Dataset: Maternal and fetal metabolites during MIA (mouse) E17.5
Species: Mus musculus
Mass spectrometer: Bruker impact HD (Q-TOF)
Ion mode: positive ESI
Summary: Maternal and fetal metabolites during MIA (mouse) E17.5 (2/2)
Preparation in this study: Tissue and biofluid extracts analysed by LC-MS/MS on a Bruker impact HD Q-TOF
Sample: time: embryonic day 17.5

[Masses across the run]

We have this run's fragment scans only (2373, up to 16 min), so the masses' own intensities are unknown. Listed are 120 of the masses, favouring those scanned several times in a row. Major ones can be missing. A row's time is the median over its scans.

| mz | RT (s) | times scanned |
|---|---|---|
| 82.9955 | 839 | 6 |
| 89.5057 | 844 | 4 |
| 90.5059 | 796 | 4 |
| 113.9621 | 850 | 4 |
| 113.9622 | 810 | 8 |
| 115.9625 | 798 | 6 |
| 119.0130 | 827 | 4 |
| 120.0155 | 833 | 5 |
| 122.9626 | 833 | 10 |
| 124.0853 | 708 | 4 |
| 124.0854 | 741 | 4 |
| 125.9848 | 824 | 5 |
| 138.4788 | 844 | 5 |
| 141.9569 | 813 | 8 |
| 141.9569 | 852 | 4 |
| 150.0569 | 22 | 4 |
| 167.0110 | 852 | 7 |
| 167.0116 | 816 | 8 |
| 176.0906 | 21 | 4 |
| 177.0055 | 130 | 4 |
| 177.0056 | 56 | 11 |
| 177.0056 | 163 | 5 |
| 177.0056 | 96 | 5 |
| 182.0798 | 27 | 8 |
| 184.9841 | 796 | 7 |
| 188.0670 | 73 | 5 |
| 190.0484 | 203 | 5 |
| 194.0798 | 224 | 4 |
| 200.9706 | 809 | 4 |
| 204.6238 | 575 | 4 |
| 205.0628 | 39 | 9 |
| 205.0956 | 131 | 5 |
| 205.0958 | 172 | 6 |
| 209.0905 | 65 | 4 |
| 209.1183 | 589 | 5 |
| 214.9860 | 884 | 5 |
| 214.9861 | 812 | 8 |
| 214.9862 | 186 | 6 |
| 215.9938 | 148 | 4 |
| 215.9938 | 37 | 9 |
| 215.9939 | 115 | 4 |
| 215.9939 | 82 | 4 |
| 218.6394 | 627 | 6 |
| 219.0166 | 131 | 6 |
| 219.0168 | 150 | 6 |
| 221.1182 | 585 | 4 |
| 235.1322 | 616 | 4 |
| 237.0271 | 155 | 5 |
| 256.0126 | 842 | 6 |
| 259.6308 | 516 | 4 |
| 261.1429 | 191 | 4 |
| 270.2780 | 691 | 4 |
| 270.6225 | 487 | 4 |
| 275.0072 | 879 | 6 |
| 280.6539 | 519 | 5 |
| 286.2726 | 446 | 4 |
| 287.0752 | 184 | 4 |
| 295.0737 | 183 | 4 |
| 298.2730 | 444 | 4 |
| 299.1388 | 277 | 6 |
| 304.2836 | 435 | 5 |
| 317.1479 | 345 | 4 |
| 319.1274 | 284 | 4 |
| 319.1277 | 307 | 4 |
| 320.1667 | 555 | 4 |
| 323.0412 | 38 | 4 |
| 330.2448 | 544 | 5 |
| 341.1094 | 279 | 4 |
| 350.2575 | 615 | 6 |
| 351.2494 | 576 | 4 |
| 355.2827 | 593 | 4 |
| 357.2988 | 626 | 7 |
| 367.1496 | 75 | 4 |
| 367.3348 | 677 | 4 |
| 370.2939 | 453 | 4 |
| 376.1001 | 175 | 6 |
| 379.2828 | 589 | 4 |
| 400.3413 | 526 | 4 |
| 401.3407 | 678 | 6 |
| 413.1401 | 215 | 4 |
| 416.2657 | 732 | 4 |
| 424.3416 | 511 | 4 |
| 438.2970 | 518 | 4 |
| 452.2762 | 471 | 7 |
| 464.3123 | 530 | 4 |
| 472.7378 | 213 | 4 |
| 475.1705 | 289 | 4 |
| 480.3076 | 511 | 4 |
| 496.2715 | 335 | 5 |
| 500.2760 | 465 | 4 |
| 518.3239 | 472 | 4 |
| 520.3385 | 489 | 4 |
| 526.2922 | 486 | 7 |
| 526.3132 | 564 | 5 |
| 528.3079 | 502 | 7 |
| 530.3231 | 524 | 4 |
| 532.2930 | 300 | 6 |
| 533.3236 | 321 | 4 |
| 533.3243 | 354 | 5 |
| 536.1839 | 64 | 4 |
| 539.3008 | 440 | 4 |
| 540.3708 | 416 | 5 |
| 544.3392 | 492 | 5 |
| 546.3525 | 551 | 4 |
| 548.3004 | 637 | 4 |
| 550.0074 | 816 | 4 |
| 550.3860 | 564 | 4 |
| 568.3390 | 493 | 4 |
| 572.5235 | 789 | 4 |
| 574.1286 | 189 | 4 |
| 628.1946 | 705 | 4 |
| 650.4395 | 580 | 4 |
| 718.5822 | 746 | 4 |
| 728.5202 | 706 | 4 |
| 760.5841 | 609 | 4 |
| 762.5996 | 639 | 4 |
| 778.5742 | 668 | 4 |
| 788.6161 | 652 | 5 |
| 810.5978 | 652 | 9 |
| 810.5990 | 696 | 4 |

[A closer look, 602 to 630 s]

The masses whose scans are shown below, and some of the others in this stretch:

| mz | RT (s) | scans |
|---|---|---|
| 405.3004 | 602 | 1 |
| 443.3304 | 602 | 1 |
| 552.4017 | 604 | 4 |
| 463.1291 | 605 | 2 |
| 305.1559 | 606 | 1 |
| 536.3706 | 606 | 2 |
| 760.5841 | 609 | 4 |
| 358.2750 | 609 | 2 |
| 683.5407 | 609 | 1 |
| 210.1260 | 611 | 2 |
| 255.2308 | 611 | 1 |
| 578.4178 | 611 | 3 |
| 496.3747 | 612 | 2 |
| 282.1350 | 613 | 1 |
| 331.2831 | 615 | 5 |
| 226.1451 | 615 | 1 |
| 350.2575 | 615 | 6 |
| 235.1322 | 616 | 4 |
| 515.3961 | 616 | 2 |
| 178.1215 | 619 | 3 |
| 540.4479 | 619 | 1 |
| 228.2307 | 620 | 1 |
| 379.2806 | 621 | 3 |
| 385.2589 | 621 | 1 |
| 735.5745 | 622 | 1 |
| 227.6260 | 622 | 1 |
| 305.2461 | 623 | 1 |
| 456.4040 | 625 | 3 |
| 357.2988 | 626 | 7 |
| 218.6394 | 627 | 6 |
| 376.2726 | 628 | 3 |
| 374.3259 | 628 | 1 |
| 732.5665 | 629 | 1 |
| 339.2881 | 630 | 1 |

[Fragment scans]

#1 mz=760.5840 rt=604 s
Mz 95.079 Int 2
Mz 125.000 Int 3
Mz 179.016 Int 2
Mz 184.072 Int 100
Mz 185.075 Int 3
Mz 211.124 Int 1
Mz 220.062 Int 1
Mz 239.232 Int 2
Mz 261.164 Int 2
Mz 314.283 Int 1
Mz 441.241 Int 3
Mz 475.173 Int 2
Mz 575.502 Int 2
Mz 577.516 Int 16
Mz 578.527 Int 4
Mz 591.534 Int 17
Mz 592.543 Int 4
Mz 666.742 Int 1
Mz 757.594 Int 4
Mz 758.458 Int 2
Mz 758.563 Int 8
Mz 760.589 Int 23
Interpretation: Level 3: PC 34:1 | C42H82NO8P | [M+H]+. Sum composition; the individual chains are not resolved.

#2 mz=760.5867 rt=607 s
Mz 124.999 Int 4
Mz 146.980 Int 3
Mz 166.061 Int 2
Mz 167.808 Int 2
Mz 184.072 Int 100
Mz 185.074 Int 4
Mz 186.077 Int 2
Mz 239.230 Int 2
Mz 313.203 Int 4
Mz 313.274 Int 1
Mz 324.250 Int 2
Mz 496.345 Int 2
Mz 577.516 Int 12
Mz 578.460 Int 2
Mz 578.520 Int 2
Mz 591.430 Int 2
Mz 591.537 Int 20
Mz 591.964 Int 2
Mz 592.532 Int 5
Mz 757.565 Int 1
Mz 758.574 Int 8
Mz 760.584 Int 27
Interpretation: C42H83NO8P+; most likely C42H82NO8P as [M+H]+. No structure assigned. (p = 1.00) Class: Glycerophospholipids.

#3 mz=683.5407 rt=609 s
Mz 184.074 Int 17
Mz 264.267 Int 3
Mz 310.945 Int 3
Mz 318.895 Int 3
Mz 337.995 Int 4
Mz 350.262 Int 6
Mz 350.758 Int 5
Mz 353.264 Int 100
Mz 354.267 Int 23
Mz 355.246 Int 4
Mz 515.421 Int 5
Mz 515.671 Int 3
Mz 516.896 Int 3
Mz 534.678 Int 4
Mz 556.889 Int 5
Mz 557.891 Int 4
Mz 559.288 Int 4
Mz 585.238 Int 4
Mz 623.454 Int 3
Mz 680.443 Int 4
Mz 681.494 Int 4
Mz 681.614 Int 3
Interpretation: Tentative composition C38H76NaO8+. This scan alone may not settle the call. (p = 0.83)

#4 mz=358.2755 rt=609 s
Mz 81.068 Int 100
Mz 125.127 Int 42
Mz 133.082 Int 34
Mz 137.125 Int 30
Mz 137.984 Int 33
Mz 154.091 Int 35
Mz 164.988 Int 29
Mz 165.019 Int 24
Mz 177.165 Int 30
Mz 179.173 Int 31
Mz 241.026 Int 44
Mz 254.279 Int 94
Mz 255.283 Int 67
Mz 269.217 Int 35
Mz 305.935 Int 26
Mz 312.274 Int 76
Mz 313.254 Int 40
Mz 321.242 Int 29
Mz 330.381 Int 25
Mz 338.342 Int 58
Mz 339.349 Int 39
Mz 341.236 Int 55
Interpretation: Neutral losses: CH3NO to 313.254.

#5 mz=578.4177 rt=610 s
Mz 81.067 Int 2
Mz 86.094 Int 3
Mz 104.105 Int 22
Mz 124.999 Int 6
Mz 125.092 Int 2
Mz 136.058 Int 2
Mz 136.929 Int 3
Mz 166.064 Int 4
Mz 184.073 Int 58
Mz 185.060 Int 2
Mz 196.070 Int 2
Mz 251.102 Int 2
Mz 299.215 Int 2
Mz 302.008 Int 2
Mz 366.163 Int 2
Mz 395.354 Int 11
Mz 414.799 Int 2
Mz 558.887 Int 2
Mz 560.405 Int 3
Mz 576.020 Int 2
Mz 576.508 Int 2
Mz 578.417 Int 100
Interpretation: LPC 22:1, C30H60NO7P, [M+H]+; lysophosphatidylcholine by its class-specific fragments.

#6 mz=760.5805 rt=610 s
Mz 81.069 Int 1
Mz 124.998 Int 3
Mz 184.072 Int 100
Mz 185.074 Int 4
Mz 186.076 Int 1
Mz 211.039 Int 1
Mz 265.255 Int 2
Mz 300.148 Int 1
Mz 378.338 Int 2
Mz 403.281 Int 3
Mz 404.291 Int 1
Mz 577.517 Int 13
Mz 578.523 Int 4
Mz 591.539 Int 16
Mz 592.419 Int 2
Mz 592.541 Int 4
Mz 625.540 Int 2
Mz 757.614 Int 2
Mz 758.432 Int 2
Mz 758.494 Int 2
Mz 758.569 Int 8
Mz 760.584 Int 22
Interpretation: phosphatidylcholine; PC 34:1; C42H82NO8P; [M+H]+.

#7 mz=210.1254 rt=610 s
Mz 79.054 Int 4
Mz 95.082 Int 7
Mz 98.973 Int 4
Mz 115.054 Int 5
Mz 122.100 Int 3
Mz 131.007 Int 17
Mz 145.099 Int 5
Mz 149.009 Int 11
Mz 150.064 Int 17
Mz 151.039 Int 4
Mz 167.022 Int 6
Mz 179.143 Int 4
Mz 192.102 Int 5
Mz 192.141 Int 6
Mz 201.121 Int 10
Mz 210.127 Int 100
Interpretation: By mass alone: 115.054 C9H7+, 79.054 C6H7+.

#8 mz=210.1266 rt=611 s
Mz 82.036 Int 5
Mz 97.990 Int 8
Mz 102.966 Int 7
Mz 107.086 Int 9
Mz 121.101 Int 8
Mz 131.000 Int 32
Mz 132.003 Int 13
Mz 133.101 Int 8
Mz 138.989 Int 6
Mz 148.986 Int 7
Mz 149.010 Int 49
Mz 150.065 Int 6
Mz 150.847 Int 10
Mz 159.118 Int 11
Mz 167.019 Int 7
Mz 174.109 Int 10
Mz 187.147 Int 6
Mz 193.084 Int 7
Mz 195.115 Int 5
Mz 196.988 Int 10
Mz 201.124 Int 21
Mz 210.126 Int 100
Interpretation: By mass alone: 133.101 C10H13+, 121.101 C9H13+, 107.086 C8H11+.

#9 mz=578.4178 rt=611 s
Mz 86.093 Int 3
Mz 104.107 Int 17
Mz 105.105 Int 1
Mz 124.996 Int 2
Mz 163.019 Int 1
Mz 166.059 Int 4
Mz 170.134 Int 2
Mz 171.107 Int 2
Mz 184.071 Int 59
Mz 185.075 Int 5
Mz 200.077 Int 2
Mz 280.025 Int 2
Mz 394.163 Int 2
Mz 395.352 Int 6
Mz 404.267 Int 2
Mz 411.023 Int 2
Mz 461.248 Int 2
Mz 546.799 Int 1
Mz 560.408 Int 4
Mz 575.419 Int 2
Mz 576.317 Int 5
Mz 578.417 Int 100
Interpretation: Level 3: LPC 22:1 | C30H60NO7P | [M+H]+. Double-bond position and branching are not determined.

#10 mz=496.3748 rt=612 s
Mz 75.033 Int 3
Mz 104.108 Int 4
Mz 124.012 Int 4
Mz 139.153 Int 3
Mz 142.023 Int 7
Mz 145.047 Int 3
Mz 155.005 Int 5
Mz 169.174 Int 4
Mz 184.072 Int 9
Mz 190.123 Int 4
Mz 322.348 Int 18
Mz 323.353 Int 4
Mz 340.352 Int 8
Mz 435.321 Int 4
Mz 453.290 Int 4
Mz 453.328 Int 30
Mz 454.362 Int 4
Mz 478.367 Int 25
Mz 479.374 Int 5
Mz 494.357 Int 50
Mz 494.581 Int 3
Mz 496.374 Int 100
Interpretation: Tentative composition C25H55NO6P+. This scan alone may not settle the call.

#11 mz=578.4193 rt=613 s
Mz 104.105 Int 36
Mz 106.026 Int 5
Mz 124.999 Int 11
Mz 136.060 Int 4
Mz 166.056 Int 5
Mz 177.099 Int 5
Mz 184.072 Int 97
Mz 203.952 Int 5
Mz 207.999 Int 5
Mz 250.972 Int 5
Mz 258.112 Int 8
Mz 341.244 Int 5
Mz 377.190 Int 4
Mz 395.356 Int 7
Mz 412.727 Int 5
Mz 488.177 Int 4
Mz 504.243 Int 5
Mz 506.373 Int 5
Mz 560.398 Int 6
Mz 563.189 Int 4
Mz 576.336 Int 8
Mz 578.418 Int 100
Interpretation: LPC 22:1, C30H60NO7P, [M+H]+; lysophosphatidylcholine by its class-specific fragments. The chain is known only by its carbons and double bonds.

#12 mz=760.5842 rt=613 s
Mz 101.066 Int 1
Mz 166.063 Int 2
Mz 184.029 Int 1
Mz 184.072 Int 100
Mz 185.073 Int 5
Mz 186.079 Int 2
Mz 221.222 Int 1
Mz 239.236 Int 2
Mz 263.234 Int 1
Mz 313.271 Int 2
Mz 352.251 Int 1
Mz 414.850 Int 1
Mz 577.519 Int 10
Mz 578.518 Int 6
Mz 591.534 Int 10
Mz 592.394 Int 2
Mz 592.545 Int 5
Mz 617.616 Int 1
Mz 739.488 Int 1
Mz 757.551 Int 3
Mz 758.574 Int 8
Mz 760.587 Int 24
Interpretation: PC 34:1, C42H82NO8P, [M+H]+; phosphatidylcholine by its class-specific fragments.

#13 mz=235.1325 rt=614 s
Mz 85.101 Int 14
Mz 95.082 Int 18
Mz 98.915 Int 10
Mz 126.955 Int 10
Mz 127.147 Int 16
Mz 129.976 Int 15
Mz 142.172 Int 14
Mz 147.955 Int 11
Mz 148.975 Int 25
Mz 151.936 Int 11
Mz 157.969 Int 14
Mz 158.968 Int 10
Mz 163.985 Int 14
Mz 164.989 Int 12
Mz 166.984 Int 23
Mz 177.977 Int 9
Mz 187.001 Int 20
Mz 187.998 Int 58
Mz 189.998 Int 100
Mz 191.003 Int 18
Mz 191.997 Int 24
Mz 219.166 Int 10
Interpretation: By mass alone: 85.101 C6H13+.

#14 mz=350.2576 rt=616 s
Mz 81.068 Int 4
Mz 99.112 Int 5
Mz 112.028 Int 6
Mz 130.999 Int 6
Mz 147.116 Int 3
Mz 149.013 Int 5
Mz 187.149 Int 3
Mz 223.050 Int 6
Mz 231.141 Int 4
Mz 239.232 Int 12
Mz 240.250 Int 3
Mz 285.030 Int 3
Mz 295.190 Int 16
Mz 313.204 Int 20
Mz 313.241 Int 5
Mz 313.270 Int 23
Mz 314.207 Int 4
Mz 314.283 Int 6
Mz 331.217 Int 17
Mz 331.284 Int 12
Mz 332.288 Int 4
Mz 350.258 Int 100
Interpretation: By mass alone: 147.116 C11H15+.

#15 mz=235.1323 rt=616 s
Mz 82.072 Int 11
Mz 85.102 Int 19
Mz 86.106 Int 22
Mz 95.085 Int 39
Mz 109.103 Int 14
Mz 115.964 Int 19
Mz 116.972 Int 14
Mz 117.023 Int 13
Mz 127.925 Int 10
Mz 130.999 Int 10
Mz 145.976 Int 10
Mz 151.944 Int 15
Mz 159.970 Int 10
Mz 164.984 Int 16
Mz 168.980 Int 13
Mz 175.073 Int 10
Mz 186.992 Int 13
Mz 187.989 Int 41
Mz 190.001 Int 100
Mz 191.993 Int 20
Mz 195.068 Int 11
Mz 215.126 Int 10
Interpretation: Tentative composition C14H19O3+. Some main peaks are unassigned, so the spectrum may be mixed.

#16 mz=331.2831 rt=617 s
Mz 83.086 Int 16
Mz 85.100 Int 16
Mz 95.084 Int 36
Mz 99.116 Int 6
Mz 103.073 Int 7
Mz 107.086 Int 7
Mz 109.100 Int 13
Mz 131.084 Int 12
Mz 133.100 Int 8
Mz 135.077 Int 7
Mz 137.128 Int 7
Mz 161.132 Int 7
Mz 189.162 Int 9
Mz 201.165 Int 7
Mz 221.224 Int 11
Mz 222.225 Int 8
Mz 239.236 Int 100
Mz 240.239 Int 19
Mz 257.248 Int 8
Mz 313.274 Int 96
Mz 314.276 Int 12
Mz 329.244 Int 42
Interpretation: A weak lead: MG 16:0, C19H38O4, [M+H]+. (p = 0.64)

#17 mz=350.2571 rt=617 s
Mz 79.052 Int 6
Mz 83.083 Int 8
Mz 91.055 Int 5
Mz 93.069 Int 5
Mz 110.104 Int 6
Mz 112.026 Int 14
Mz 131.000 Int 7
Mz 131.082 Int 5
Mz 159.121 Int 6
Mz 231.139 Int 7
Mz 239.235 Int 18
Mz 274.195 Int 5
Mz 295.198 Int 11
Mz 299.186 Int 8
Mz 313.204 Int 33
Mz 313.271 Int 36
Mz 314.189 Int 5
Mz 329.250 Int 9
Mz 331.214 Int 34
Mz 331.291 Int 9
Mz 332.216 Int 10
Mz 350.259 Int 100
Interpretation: By mass alone: 93.069 C7H9+, 91.055 C7H7+.

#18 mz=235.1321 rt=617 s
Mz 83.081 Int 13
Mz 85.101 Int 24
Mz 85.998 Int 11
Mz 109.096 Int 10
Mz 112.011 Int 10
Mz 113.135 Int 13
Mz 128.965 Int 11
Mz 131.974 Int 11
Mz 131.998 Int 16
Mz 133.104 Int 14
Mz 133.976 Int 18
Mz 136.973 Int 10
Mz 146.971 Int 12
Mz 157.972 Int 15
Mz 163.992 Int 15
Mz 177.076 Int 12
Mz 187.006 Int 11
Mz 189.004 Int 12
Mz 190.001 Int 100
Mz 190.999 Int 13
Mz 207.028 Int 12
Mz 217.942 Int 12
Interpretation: Tentative composition C14H19O3+. Some main peaks are unassigned, so the spectrum may be mixed.

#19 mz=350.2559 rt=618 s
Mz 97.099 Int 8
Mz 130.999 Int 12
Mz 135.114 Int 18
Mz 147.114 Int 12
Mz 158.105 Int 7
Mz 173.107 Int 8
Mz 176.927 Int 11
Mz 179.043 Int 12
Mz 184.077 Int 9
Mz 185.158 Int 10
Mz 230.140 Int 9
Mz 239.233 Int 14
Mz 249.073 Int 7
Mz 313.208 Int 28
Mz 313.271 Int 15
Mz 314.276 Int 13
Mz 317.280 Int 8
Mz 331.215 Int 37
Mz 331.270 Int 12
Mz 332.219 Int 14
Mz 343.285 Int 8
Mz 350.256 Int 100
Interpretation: Neutral losses: HCl to 314.276. By mass alone: 97.099 C7H13+.

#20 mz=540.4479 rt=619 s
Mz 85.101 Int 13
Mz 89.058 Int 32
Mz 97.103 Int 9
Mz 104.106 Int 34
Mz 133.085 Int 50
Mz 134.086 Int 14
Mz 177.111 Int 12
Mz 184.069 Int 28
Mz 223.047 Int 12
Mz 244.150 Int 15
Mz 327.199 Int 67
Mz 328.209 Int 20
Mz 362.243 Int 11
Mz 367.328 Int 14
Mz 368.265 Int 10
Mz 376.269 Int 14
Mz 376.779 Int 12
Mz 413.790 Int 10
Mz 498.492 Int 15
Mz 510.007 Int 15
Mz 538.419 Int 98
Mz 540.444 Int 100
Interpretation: By mass alone: 104.106 C5H14NO+, 89.058 C4H9O2+, 85.101 C6H13+. Possible markers: 104.106 (choline), 89.058 (polyethylene glycol unit).

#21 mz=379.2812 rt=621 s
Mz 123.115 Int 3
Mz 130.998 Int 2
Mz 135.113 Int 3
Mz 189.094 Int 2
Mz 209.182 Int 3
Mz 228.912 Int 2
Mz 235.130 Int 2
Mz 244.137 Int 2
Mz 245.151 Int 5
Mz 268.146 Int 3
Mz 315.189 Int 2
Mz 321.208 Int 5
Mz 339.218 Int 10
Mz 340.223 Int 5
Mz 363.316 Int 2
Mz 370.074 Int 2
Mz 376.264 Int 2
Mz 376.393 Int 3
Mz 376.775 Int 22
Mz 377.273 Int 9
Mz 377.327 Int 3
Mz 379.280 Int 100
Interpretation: The ion is C21H40NaO4+. Another ion of the same compound would help confirm this.

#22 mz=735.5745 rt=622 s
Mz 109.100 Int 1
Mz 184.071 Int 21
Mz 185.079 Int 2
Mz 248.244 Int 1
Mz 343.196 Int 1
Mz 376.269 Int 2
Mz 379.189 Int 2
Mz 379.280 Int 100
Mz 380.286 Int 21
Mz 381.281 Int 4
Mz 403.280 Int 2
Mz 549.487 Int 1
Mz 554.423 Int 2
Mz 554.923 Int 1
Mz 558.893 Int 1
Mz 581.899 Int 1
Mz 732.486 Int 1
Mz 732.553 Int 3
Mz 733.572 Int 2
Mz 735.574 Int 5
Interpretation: The ion is C42H80NaO8+. (p = 0.95) Class: Glycerolipids.

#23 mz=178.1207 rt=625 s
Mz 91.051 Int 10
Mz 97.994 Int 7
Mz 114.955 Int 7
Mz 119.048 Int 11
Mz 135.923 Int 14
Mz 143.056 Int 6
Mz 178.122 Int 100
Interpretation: Tentative composition C11H16NO+. This scan alone may not settle the call.

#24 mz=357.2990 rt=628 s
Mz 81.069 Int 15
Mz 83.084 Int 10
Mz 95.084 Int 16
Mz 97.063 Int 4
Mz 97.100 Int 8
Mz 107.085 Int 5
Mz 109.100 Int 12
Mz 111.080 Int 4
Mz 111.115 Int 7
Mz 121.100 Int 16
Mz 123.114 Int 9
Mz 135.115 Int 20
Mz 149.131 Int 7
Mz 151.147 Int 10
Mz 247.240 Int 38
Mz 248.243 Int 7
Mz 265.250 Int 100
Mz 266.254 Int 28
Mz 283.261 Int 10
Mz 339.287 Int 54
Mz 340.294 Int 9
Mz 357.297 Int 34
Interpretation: Lipid MG 18:1 (C21H40O4, [M+H]+), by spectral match. The chain is known only by its carbons and double bonds. (monoacylglycerol)

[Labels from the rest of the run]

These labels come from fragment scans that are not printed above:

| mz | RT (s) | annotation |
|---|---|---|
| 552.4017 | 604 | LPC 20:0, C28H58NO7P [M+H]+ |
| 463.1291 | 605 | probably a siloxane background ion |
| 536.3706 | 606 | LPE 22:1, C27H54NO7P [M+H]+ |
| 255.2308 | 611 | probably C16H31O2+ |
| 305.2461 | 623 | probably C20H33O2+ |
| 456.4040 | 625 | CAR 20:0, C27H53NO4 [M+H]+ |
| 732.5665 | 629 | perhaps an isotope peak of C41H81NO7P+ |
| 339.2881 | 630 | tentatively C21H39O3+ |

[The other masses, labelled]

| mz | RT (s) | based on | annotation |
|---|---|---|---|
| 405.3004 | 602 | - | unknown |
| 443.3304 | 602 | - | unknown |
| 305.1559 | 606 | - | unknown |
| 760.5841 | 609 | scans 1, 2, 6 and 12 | PC 34:1, C42H82NO8P [M+H]+ |
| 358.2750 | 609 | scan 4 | unknown |
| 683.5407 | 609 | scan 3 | tentatively C38H76NaO8+ |
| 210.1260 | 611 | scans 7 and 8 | unknown |
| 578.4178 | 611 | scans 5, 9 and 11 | LPC 22:1, C30H60NO7P [M+H]+ |
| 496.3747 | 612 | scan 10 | tentatively C25H55NO6P+ |
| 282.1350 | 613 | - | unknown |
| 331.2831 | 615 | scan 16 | tentatively MG 16:0, C19H38O4 [M+H]+ |
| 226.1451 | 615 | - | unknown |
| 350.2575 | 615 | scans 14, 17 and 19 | unknown |
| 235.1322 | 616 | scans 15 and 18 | tentatively C14H19O3+ (the spectrum may be mixed) |
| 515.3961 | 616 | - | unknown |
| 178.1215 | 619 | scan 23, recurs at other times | tentatively C11H16NO+ (perhaps background, or a peak's tail) |
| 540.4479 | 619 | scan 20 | unknown |
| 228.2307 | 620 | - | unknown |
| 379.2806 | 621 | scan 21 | probably C21H40NaO4+ |
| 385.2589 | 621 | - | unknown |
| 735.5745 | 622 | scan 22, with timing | probably [2M+Na]+ of the molecule that gives 357.2988 (putatively MG 18:1) |
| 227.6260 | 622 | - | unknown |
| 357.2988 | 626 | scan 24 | putatively MG 18:1, C21H40O4 [M+H]+ |
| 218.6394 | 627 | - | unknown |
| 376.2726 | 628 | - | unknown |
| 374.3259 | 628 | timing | probably [M+NH4]+ of the molecule that gives 357.2988 (putatively MG 18:1) |

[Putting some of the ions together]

- At 626 s, 3 masses probably come from one molecule, putatively MG 18:1 (C21H40O4): 357.2988 [M+H]+, 374.3259 [M+NH4]+ and 735.5745 [2M+Na]+.